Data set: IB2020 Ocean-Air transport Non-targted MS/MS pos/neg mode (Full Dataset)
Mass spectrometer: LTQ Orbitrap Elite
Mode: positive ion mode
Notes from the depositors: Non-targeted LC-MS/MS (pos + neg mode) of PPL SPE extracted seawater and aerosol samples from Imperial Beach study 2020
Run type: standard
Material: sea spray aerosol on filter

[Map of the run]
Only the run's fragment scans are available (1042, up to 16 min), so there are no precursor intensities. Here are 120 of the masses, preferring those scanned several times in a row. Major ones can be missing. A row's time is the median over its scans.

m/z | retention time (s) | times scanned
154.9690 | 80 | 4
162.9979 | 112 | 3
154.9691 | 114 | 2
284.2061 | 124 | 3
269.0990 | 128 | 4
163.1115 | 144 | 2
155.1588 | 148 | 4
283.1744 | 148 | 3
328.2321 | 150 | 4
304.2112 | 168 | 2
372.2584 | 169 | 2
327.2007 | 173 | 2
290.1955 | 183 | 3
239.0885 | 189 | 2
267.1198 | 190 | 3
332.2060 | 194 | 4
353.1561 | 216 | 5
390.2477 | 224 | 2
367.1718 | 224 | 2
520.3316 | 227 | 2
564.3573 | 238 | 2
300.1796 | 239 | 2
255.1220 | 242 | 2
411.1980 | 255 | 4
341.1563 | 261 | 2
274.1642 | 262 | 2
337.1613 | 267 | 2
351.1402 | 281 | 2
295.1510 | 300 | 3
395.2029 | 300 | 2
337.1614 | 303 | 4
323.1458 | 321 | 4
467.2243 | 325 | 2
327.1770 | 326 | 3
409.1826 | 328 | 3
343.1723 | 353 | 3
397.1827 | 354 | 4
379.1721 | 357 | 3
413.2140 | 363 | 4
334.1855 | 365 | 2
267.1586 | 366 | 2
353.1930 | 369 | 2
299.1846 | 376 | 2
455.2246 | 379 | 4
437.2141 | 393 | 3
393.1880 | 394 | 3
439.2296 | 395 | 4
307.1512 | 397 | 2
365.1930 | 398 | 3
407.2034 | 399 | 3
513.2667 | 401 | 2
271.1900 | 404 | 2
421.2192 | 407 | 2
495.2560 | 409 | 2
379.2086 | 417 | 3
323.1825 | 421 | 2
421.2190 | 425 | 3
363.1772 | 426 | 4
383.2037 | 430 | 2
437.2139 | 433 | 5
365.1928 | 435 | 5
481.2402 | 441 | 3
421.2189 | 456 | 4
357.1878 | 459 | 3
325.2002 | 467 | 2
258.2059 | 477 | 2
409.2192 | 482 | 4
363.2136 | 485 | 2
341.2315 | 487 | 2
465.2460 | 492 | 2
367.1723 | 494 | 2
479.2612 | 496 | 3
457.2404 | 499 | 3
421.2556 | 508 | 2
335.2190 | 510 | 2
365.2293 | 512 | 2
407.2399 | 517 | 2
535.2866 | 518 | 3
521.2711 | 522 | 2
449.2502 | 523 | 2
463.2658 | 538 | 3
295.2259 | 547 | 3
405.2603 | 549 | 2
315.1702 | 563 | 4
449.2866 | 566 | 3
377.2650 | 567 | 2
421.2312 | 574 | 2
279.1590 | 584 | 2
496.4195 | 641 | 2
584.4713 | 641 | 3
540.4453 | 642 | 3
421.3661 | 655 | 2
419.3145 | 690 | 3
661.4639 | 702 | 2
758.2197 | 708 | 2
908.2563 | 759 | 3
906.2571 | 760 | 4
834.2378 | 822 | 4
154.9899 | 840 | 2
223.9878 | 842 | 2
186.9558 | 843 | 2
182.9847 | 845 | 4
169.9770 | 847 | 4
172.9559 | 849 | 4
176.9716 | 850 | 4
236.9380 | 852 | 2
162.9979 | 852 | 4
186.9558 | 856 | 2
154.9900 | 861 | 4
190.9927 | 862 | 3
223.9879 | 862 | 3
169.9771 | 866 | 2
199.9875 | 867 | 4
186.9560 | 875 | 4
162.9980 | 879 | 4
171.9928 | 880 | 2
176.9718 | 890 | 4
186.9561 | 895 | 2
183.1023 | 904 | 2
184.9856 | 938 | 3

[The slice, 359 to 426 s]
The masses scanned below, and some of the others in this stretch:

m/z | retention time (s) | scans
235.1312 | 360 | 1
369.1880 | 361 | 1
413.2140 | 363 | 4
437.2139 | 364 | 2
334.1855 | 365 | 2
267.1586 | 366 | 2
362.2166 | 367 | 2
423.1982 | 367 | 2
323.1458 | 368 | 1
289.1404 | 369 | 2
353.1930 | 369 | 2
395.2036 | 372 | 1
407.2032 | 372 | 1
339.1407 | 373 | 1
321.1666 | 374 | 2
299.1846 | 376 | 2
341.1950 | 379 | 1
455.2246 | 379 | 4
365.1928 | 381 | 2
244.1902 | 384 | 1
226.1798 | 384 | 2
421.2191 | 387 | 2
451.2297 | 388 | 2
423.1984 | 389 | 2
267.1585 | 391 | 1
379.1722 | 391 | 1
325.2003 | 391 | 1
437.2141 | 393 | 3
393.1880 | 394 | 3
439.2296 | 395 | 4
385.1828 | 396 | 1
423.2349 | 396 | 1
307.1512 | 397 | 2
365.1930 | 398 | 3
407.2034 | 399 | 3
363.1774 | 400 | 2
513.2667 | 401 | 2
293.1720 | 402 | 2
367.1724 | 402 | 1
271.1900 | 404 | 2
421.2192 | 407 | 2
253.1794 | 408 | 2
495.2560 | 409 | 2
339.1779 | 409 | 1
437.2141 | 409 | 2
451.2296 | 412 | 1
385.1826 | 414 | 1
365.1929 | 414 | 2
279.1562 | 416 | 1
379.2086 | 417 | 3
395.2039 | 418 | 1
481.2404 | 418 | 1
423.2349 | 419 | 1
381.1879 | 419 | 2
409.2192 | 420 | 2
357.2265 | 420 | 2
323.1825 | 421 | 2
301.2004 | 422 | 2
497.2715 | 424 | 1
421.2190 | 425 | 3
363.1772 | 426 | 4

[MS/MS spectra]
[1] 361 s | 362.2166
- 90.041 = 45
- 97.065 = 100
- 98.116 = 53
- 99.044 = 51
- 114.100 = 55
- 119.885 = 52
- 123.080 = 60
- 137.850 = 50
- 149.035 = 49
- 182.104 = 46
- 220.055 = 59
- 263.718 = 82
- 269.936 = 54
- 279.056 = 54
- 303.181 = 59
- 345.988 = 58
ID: Ion formula probably C17H32NO7+. This spectrum alone may not be enough to confirm it.

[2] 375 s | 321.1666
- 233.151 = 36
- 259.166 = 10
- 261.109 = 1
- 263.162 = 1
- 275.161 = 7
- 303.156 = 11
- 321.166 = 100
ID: Likely formula C16H26O5 ([M+Na]+, ion C16H26NaO5+). Estimated probability 0.99.
Structure candidates for C16H26O5 [M+Na]+, most likely first:
- CC1CCC2(C)C(C)C(O)OC3OC4(C)CCC1C32OO4: 20%
- CC1CCC2C(C)C(O)OC3OC4(C)CCC1C32COO4: 5%
- CC1CCC2C(C)C(O)OC3OC4(C)CCCC1C32OO4: 5%
- other: 70%
Peak formulas, by exact mass:
- 321.166 C16H26NaO5+ precursor
- 303.156 C16H24NaO4+
- 275.161 C15H24NaO3+
- 259.166 C15H24NaO2+
- 233.151 C13H22NaO2+

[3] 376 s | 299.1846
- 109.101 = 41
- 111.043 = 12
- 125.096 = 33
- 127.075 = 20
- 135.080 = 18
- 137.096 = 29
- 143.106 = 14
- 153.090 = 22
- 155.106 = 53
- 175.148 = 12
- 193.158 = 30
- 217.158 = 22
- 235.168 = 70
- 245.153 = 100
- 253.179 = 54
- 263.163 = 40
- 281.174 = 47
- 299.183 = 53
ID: Comes out with scan 2, and together they fit one molecule, C16H26O5, as [M+Na]+ there and [M+H]+ here. That would make the ion C16H27O5+.
Peak formulas, by exact mass:
- 299.183 C16H27O5+ precursor
- 281.174 C16H25O4+
- 263.163 C16H23O3+
- 253.179 C15H25O3+
- 245.153 C16H21O2+
- 235.168 C15H23O2+
- 217.158 C15H21O+
- 193.158 C13H21O+
- 175.148 C13H19+
- 155.106 C9H15O2+
- 153.090 C9H13O2+
- 143.106 C8H15O2+
- 137.096 C9H13O+
- 135.080 C9H11O+
- 127.075 C7H11O2+
- 125.096 C8H13O+
- 111.043 C6H7O2+
- 109.101 C8H13+

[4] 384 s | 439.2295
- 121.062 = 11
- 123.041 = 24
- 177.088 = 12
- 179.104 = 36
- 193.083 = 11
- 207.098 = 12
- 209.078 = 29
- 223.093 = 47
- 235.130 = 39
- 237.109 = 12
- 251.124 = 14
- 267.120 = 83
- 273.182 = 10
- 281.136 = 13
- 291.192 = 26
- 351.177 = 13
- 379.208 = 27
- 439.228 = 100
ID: Likely formula C21H36O8 ([M+Na]+, ion C21H36NaO8+). Estimated probability 0.95.
Peak formulas, by exact mass:
- 439.228 C21H36NaO8+ precursor
- 379.208 C19H32NaO6+
- 291.192 C16H28NaO3+
- 251.124 C12H20NaO4+
- 237.109 C11H18NaO4+
- 235.130 C12H20NaO3+
- 223.093 C10H16NaO4+
- 209.078 C9H14NaO4+
- 207.098 C10H16NaO3+
- 193.083 C9H14NaO3+
- 179.104 C9H16NaO2+
- 177.088 C9H14NaO2+
- 123.041 C5H8NaO2+
- 121.062 C6H10NaO+

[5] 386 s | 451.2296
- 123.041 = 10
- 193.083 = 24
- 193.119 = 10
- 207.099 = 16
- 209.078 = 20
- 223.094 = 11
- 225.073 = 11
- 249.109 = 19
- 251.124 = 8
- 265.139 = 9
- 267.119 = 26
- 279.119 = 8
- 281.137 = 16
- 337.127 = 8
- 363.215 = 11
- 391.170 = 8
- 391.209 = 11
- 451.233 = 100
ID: Formula candidates: C22H36NaO8+, score 0.34. Precursor loses C2H4O2 to 391.209.

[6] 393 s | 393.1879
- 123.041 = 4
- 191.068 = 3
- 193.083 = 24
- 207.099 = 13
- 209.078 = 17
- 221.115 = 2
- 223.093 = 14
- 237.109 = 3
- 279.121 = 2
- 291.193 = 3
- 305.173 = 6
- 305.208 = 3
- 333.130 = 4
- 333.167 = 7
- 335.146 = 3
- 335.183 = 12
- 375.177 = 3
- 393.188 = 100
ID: Ion formula probably C21H29O7+. This scan alone may not settle the call.

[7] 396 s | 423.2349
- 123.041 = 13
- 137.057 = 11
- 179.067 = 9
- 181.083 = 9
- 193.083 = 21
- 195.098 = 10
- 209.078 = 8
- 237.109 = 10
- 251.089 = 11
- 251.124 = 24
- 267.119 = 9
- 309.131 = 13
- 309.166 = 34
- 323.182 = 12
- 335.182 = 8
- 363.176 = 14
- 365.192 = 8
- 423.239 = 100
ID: Formula candidates: C21H36NaO7+, score 0.33.

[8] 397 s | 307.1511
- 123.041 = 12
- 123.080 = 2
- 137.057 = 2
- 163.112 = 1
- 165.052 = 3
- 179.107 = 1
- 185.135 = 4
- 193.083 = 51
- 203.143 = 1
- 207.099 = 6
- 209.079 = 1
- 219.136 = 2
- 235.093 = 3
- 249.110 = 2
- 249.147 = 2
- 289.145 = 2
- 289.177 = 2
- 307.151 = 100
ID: Likely formula C15H24O5 ([M+Na]+, ion C15H24NaO5+). Estimated probability 0.97.
Peak formulas, by exact mass:
- 307.151 C15H24NaO5+ precursor
- 235.093 C11H16NaO4+
- 207.099 C10H16NaO3+
- 193.083 C9H14NaO3+
- 165.052 C7H10NaO3+
- 137.057 C6H10NaO2+
- 123.041 C5H8NaO2+

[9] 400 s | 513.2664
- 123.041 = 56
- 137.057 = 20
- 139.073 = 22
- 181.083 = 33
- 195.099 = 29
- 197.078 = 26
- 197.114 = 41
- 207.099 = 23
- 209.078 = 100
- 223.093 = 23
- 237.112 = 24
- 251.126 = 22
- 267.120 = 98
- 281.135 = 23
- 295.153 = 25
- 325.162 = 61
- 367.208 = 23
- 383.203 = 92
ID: Likely formula C24H42O10 ([M+Na]+, ion C24H42NaO10+). Estimated probability 0.77.
Peak formulas, by exact mass:
- 367.208 C18H32NaO6+
- 295.153 C16H23O5+
- 237.112 C13H17O4+
- 223.093 C10H16NaO4+
- 209.078 C9H14NaO4+
- 197.114 C9H18NaO3+
- 197.078 C8H14NaO4+
- 181.083 C8H14NaO3+
- 139.073 C6H12NaO2+
- 137.057 C6H10NaO2+
- 123.041 C5H8NaO2+

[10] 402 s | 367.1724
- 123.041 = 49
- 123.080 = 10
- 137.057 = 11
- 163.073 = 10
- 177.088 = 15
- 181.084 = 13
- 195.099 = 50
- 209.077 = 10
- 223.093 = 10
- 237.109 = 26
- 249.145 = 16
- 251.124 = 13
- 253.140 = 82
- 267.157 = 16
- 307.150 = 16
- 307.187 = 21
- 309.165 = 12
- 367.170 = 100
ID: Formula candidates: C17H28NaO7+, score 0.13. Precursor loses C2H4O2 to 307.150.

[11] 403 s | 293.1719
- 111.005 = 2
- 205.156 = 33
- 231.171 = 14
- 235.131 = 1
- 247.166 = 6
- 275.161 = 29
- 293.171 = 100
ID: Likely formula C15H26O4 ([M+Na]+, ion C15H26NaO4+). Estimated probability 0.85.
Peak formulas, by exact mass:
- 293.171 C15H26NaO4+ precursor
- 275.161 C15H24NaO3+
- 247.166 C14H24NaO2+
- 231.171 C14H24NaO+
- 205.156 C12H22NaO+
- 111.005 C3H4NaO3+

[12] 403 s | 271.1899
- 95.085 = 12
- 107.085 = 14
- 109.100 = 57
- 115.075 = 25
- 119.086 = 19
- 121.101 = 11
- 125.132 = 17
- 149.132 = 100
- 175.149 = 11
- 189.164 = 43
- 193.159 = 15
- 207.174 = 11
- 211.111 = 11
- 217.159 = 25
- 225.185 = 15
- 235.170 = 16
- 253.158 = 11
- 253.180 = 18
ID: Elutes with scan 11, and the two masses fit one molecule, C15H26O4, as [M+Na]+ there and [M+H]+ here. The ion is then C15H27O4+.
Peak formulas, by exact mass:
- 253.180 C15H25O3+
- 225.185 C14H25O2+
- 217.159 C15H21O+
- 207.174 C14H23O+
- 189.164 C14H21+
- 149.132 C11H17+
- 125.132 C9H17+
- 121.101 C9H13+
- 119.086 C9H11+
- 115.075 C6H11O2+
- 109.100 C8H13+
- 107.085 C8H11+
- 95.085 C7H11+

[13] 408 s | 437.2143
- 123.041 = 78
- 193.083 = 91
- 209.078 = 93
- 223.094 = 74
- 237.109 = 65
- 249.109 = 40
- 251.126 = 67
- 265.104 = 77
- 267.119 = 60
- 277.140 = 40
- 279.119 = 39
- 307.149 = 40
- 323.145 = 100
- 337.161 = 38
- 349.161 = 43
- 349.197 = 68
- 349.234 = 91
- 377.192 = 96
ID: Formula candidates: C21H34NaO8+, score 0.50. If right, neutral C21H34O8, [M+Na]+. Assuming C21H34NaO8+: peaks explained: 349.197 C18H30NaO5+, 307.149 C15H24NaO5+, 279.119 C13H20NaO5+, 277.140 C14H22NaO4+, 267.119 C12H20NaO5+, 249.109 C12H18NaO4+, 237.109 C11H18NaO4+, 223.094 C10H16NaO4+, 209.078 C9H14NaO4+, 193.083 C9H14NaO3+, 123.041 C5H8NaO2+. Precursor loses C2H4O2 to 377.192.

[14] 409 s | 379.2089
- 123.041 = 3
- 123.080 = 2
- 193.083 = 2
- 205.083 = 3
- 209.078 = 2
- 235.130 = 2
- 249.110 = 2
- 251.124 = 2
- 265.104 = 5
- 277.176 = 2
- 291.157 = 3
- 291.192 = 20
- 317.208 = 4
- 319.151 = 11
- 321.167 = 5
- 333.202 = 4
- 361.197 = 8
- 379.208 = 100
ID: Likely formula C19H32O6 ([M+Na]+, ion C19H32NaO6+). Estimated probability 0.88.
Structure candidates for C19H32O6 [M+Na]+, most likely first:
- CC1CCCC2(C)OC2CCOC(=O)CC(O)C(C)C(=O)C(C)C1O: 14%
- CC1CCCC2OC2CCOC(=O)CC(O)C(C)(C)C(=O)C(C)C1O: 9%
- Octalactin A, CC(C)C(O)CC1OC1(C)C(=O)C(C)C1CCC(C)C(O)CC(=O)O1: 8%
- CCC1OC(=O)CC(O)C(C)C(O)C(C)CC(C)C(=O)C=CC1(C)O (in silico): 3%
- other: 66%
Peak formulas, by exact mass:
- 379.208 C19H32NaO6+ precursor
- 361.197 C19H30NaO5+
- 333.202 C18H30NaO4+
- 319.151 C16H24NaO5+
- 317.208 C18H30NaO3+
- 277.176 C15H26NaO3+
- 265.104 C12H18NaO5+
- 251.124 C12H20NaO4+
- 249.110 C12H18NaO4+
- 209.078 C9H14NaO4+
- 205.083 C10H14NaO3+
- 193.083 C9H14NaO3+
- 123.041 C5H8NaO2+

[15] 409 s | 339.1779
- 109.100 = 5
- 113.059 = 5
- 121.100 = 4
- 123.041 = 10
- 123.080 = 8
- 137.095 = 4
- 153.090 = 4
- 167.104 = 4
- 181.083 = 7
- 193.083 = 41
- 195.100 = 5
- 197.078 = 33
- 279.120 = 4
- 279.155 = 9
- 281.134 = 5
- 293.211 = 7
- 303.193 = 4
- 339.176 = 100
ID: Ion formula probably C16H28NaO6+. Another ion of the same compound would help confirm this. Estimated probability 0.57.
Peak formulas, by exact mass:
- 339.176 C16H28NaO6+ precursor
- 281.134 C13H22NaO5+
- 279.155 C14H24NaO4+
- 279.120 C13H20NaO5+
- 197.078 C8H14NaO4+
- 193.083 C9H14NaO3+
- 181.083 C8H14NaO3+
- 167.104 C8H16NaO2+
- 153.090 C9H13O2+
- 137.095 C9H13O+
- 123.041 C5H8NaO2+
- 121.100 C9H13+
- 113.059 C6H9O2+
- 109.100 C8H13+

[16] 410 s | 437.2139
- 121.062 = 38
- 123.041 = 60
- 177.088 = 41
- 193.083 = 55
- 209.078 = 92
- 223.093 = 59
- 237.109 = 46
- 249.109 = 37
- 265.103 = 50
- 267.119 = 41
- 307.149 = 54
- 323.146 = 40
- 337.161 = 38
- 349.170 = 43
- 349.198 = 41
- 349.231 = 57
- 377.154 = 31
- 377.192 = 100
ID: Formula candidates: C21H34NaO8+, score 0.19. Precursor loses C2H4O2 to 377.192.

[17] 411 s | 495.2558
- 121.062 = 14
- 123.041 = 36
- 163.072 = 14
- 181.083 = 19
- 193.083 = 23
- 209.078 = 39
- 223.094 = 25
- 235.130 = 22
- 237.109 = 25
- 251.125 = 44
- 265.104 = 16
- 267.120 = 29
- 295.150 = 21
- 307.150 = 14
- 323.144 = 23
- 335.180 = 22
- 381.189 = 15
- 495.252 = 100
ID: Ion formula probably C24H40NaO9+. Another ion of the same compound would help confirm this. Estimated probability 0.65.
Peak formulas, by exact mass:
- 495.252 C24H40NaO9+ precursor
- 335.180 C17H28NaO5+
- 323.144 C15H24NaO6+
- 295.150 C14H24NaO5+
- 251.125 C12H20NaO4+
- 237.109 C11H18NaO4+
- 223.094 C10H16NaO4+
- 209.078 C9H14NaO4+
- 193.083 C9H14NaO3+
- 181.083 C8H14NaO3+
- 163.072 C8H12NaO2+
- 123.041 C5H8NaO2+
- 121.062 C6H10NaO+

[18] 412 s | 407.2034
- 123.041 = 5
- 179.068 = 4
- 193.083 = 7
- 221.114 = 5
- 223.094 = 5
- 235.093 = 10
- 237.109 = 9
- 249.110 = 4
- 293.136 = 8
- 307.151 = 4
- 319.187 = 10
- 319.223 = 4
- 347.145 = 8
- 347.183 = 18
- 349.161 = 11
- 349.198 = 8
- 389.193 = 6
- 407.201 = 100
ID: Likely formula C20H32O7 ([M+Na]+, ion C20H32NaO7+). Estimated probability 0.77.
Peak formulas, by exact mass:
- 407.201 C20H32NaO7+ precursor
- 389.193 C20H30NaO6+
- 347.183 C18H28NaO5+
- 347.145 C17H24NaO6+
- 237.109 C11H18NaO4+
- 235.093 C11H16NaO4+
- 223.094 C10H16NaO4+
- 221.114 C11H18NaO3+
- 193.083 C9H14NaO3+
- 179.068 C8H12NaO3+
- 123.041 C5H8NaO2+

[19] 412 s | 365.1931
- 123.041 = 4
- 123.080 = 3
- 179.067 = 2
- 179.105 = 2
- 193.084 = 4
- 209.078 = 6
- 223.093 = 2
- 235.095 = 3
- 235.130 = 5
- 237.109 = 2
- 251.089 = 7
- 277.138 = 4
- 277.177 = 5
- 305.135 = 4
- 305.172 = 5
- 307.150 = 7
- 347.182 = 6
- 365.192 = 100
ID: Ion formula probably C16H25N6O4+. Estimated probability 0.58.
Structure candidates for C16H24N6O4 [M+H]+, most likely first:
- CC(=O)OCC1(Nc2nc(N3CC3)nc(N3CC3)n2)COC(C)(C)OC1 (in silico): 11%
- other: 89%
Peak formulas, by exact mass:
- 365.192 C16H25N6O4+ precursor
- 347.182 C16H23N6O3+
- 307.150 C13H19N6O3+
- 305.172 C14H21N6O2+
- 305.135 C13H17N6O3+
- 277.177 C13H21N6O+
- 277.138 C12H17N6O2+
- 237.109 C9H13N6O2+
- 235.130 C10H15N6O+
- 223.093 C8H11N6O2+
- 209.078 C7H9N6O2+
- 179.067 C6H7N6O+

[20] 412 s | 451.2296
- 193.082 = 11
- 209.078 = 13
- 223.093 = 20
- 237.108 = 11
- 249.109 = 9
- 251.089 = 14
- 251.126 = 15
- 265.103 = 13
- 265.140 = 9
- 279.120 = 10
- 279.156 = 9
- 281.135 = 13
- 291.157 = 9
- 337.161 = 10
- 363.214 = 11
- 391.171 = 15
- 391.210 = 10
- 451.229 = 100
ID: Ion formula probably C22H36NaO8+. Estimated probability 0.65.
Peak formulas, by exact mass:
- 451.229 C22H36NaO8+ precursor
- 391.171 C19H28NaO7+
- 265.140 C13H22NaO4+
- 265.103 C12H18NaO5+
- 237.108 C11H18NaO4+
- 223.093 C10H16NaO4+
- 209.078 C9H14NaO4+
- 193.082 C9H14NaO3+

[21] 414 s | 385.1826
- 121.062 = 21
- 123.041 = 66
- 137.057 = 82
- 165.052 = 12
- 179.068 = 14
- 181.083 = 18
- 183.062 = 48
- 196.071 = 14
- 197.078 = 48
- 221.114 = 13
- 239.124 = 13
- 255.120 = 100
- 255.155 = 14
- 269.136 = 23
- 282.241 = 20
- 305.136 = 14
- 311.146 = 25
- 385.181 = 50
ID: Ion formula probably C17H30NaO8+. Estimated probability 0.60.
Peak formulas, by exact mass:
- 385.181 C17H30NaO8+ precursor
- 255.155 C12H24NaO4+
- 239.124 C11H20NaO4+
- 221.114 C11H18NaO3+
- 197.078 C8H14NaO4+
- 183.062 C7H12NaO4+
- 181.083 C8H14NaO3+
- 179.068 C8H12NaO3+
- 165.052 C7H10NaO3+
- 137.057 C6H10NaO2+
- 123.041 C5H8NaO2+
- 121.062 C6H10NaO+

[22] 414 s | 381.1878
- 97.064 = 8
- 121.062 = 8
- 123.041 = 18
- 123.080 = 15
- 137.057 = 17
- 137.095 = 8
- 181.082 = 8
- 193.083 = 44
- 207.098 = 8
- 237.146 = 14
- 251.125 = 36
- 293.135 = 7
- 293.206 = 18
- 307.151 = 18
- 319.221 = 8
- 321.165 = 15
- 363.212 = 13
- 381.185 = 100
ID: Ion formula probably C18H30NaO7+. Estimated probability 0.60.
Peak formulas, by exact mass:
- 381.185 C18H30NaO7+ precursor
- 321.165 C16H26NaO5+
- 293.206 C16H30NaO3+
- 251.125 C12H20NaO4+
- 207.098 C10H16NaO3+
- 193.083 C9H14NaO3+
- 181.082 C8H14NaO3+
- 137.095 C9H13O+
- 137.057 C6H10NaO2+
- 123.041 C5H8NaO2+
- 121.062 C6H10NaO+
- 97.064 C6H9O+

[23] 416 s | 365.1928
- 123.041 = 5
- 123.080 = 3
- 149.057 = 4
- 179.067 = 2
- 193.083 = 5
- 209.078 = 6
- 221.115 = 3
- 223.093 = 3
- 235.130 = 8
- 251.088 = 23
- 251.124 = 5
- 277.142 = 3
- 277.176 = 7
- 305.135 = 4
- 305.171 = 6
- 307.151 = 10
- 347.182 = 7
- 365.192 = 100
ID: Likely formula C18H30O6 ([M+Na]+, ion C18H30NaO6+). Estimated probability 0.78.
Peak formulas, by exact mass:
- 365.192 C18H30NaO6+ precursor
- 347.182 C18H28NaO5+
- 305.171 C16H26NaO4+
- 305.135 C15H22NaO5+
- 277.176 C15H26NaO3+
- 251.124 C12H20NaO4+
- 251.088 C11H16NaO5+
- 235.130 C12H20NaO3+
- 223.093 C10H16NaO4+
- 193.083 C9H14NaO3+
- 179.067 C8H12NaO3+
- 149.057 C7H10NaO2+
- 123.041 C5H8NaO2+

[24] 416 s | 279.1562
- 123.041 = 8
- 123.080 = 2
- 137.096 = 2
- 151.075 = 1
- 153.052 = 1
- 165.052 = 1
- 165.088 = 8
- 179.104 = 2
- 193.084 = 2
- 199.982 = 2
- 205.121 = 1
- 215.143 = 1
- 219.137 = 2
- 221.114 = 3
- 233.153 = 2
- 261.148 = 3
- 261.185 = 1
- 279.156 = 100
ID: Ion formula probably C16H23O4+. Estimated probability 0.84.
Peak formulas, by exact mass:
- 279.156 C16H23O4+ precursor
- 261.148 C16H21O3+
- 233.153 C15H21O2+
- 219.137 C14H19O2+
- 215.143 C15H19O+
- 205.121 C13H17O2+
- 193.084 C11H13O3+
- 151.075 C9H11O2+
- 137.096 C9H13O+

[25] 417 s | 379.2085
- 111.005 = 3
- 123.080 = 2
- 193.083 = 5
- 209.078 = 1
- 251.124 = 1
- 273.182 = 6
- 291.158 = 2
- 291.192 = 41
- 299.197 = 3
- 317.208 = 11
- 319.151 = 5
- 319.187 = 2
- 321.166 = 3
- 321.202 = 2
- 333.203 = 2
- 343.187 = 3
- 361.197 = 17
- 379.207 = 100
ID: Likely formula C19H32O6 ([M+Na]+, ion C19H32NaO6+). Estimated probability 0.94.
Structure candidates for C19H32O6 [M+Na]+, most likely first:
- CC1CCCC2(C)OC2CCOC(=O)CC(O)C(C)C(=O)C(C)C1O: 14%
- CC1CCCC2OC2CCOC(=O)CC(O)C(C)(C)C(=O)C(C)C1O: 9%
- Octalactin A, CC(C)C(O)CC1OC1(C)C(=O)C(C)C1CCC(C)C(O)CC(=O)O1: 8%
- CCC1OC(=O)CC(O)C(C)C(O)C(C)CC(C)C(=O)C=CC1(C)O (in silico): 3%
- other: 66%
Peak formulas, by exact mass:
- 379.207 C19H32NaO6+ precursor
- 361.197 C19H30NaO5+
- 333.203 C18H30NaO4+
- 319.187 C17H28NaO4+
- 319.151 C16H24NaO5+
- 317.208 C18H30NaO3+
- 299.197 C18H28NaO2+
- 291.158 C17H23O4+
- 193.083 C9H14NaO3+
- 111.005 C3H4NaO3+

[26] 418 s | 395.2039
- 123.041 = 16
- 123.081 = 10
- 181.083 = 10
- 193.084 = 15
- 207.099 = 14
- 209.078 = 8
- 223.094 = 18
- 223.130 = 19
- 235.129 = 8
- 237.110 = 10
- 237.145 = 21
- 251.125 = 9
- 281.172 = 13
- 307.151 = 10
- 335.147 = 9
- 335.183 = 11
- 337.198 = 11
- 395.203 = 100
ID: Ion formula probably C19H32NaO7+. Another ion of the same compound would help confirm this. Estimated probability 0.70.
Peak formulas, by exact mass:
- 395.203 C19H32NaO7+ precursor
- 335.147 C16H24NaO6+
- 237.145 C12H22NaO3+
- 235.129 C12H20NaO3+
- 223.130 C11H20NaO3+
- 223.094 C10H16NaO4+
- 209.078 C9H14NaO4+
- 207.099 C10H16NaO3+
- 181.083 C8H14NaO3+
- 123.041 C5H8NaO2+

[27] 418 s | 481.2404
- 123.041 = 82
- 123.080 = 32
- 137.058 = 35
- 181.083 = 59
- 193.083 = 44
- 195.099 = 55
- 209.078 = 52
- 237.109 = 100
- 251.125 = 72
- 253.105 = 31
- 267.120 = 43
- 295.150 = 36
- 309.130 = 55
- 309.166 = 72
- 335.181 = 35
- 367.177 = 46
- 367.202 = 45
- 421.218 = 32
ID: Likely formula C23H38O9 ([M+Na]+, ion C23H38NaO9+). Estimated probability 0.73.
Peak formulas, by exact mass:
- 421.218 C21H34NaO7+
- 335.181 C17H28NaO5+
- 295.150 C14H24NaO5+
- 251.125 C12H20NaO4+
- 237.109 C11H18NaO4+
- 209.078 C9H14NaO4+
- 195.099 C9H16NaO3+
- 193.083 C9H14NaO3+
- 181.083 C8H14NaO3+
- 137.058 C6H10NaO2+
- 123.041 C5H8NaO2+

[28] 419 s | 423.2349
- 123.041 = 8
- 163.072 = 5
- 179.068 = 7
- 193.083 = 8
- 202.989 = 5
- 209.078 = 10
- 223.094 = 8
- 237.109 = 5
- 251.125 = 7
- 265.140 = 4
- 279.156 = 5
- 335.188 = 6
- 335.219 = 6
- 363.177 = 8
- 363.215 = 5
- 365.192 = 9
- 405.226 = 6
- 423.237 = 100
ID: Likely formula C21H36O7 ([M+Na]+, ion C21H36NaO7+). Estimated probability 0.78.
Peak formulas, by exact mass:
- 423.237 C21H36NaO7+ precursor
- 405.226 C21H34NaO6+
- 363.177 C18H28NaO6+
- 265.140 C13H22NaO4+
- 237.109 C11H18NaO4+
- 223.094 C10H16NaO4+
- 209.078 C9H14NaO4+
- 193.083 C9H14NaO3+
- 179.068 C8H12NaO3+
- 163.072 C8H12NaO2+
- 123.041 C5H8NaO2+

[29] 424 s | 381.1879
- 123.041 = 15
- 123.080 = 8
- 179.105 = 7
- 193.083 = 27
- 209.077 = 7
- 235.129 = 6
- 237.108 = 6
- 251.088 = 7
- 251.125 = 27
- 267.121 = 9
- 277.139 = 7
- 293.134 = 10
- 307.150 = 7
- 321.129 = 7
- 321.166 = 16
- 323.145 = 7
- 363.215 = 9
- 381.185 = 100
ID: Ion formula probably C18H30NaO7+. Estimated probability 0.60.
Peak formulas, by exact mass:
- 381.185 C18H30NaO7+ precursor
- 323.145 C15H24NaO6+
- 321.166 C16H26NaO5+
- 321.129 C15H22NaO6+
- 307.150 C15H24NaO5+
- 293.134 C14H22NaO5+
- 277.139 C14H22NaO4+
- 251.125 C12H20NaO4+
- 251.088 C11H16NaO5+
- 237.108 C11H18NaO4+
- 235.129 C12H20NaO3+
- 209.077 C9H14NaO4+
- 193.083 C9H14NaO3+
- 179.105 C9H16NaO2+
- 123.041 C5H8NaO2+

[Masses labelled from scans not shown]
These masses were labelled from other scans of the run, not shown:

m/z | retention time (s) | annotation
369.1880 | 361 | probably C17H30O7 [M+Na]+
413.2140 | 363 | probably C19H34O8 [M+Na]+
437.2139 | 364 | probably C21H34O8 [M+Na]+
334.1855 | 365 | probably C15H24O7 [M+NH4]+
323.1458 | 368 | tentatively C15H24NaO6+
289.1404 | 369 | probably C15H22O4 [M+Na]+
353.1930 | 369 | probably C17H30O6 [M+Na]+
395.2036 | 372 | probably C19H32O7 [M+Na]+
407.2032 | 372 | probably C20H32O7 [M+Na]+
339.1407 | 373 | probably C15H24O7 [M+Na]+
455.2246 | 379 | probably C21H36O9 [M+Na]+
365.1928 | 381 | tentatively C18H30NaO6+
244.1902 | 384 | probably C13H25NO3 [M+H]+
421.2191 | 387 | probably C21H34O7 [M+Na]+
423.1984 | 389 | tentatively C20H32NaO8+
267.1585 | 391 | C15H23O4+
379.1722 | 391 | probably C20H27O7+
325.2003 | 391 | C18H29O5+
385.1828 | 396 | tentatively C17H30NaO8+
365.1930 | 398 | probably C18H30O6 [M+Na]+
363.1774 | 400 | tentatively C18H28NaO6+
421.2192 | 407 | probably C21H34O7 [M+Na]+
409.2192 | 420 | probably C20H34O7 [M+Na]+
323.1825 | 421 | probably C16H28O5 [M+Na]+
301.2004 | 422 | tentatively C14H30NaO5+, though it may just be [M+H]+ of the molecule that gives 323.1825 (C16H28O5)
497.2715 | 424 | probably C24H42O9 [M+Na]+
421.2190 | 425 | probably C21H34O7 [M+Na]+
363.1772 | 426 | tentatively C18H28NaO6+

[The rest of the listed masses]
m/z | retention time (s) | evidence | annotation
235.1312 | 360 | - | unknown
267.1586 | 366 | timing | probably [M+H]+ of the molecule that gives 289.1404 (C15H22O4)
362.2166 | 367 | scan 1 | tentatively C17H32NO7+
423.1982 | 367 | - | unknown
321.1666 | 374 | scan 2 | probably C16H26O5 [M+Na]+
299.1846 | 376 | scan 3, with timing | probably [M+H]+ of the molecule that gives 321.1666 (C16H26O5)
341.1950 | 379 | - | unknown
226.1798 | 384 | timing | probably [M+H-H2O]+ of the molecule that gives 244.1902 (C13H25NO3)
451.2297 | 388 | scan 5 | unknown
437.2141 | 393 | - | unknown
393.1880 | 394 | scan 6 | tentatively C21H29O7+
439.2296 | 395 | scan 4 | probably C21H36O8 [M+Na]+
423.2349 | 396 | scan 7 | unknown
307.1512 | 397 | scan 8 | probably C15H24O5 [M+Na]+
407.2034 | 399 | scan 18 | probably C20H32O7 [M+Na]+
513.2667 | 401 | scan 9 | probably C24H42O10 [M+Na]+
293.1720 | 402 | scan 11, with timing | probably [M+Na]+ of the molecule that gives 271.1900 (C15H26O4)
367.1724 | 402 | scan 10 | unknown
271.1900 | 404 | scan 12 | probably C15H26O4 [M+H]+
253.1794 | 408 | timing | probably [M+H-H2O]+ of the molecule that gives 271.1900 (C15H26O4)
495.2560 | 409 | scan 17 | tentatively C24H40NaO9+
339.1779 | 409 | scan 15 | tentatively C16H28NaO6+
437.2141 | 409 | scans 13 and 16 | unknown
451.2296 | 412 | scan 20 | tentatively C22H36NaO8+
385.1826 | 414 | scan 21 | tentatively C17H30NaO8+
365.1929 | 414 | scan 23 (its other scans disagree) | probably C18H30O6 [M+Na]+
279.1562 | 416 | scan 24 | tentatively C16H23O4+
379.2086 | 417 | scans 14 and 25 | probably C19H32O6 [M+Na]+
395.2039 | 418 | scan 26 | tentatively C19H32NaO7+
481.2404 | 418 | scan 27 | probably C23H38O9 [M+Na]+
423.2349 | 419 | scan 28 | probably C21H36O7 [M+Na]+
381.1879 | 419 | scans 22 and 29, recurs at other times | tentatively C18H30NaO7+ (perhaps background, or a peak's tail)
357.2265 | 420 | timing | probably [M+H]+ of the molecule that gives 379.2086 (C19H32O6)

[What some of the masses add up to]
- At 369 s, 2 masses probably come from one molecule, C15H22O4: 289.1404 [M+Na]+ and 267.1586 [M+H]+.
- At 374 s, 2 masses probably come from one molecule, C16H26O5: 321.1666 [M+Na]+ and 299.1846 [M+H]+.
- At 384 s, 2 masses probably come from one molecule, C13H25NO3: 244.1902 [M+H]+ and 226.1798 [M+H-H2O]+.
- At 404 s, 3 masses probably come from one molecule, C15H26O4: 271.1900 [M+H]+, 293.1720 [M+Na]+ and 253.1794 [M+H-H2O]+.
- At 417 s, 2 masses probably come from one molecule, C19H32O6: 379.2086 [M+Na]+ and 357.2265 [M+H]+.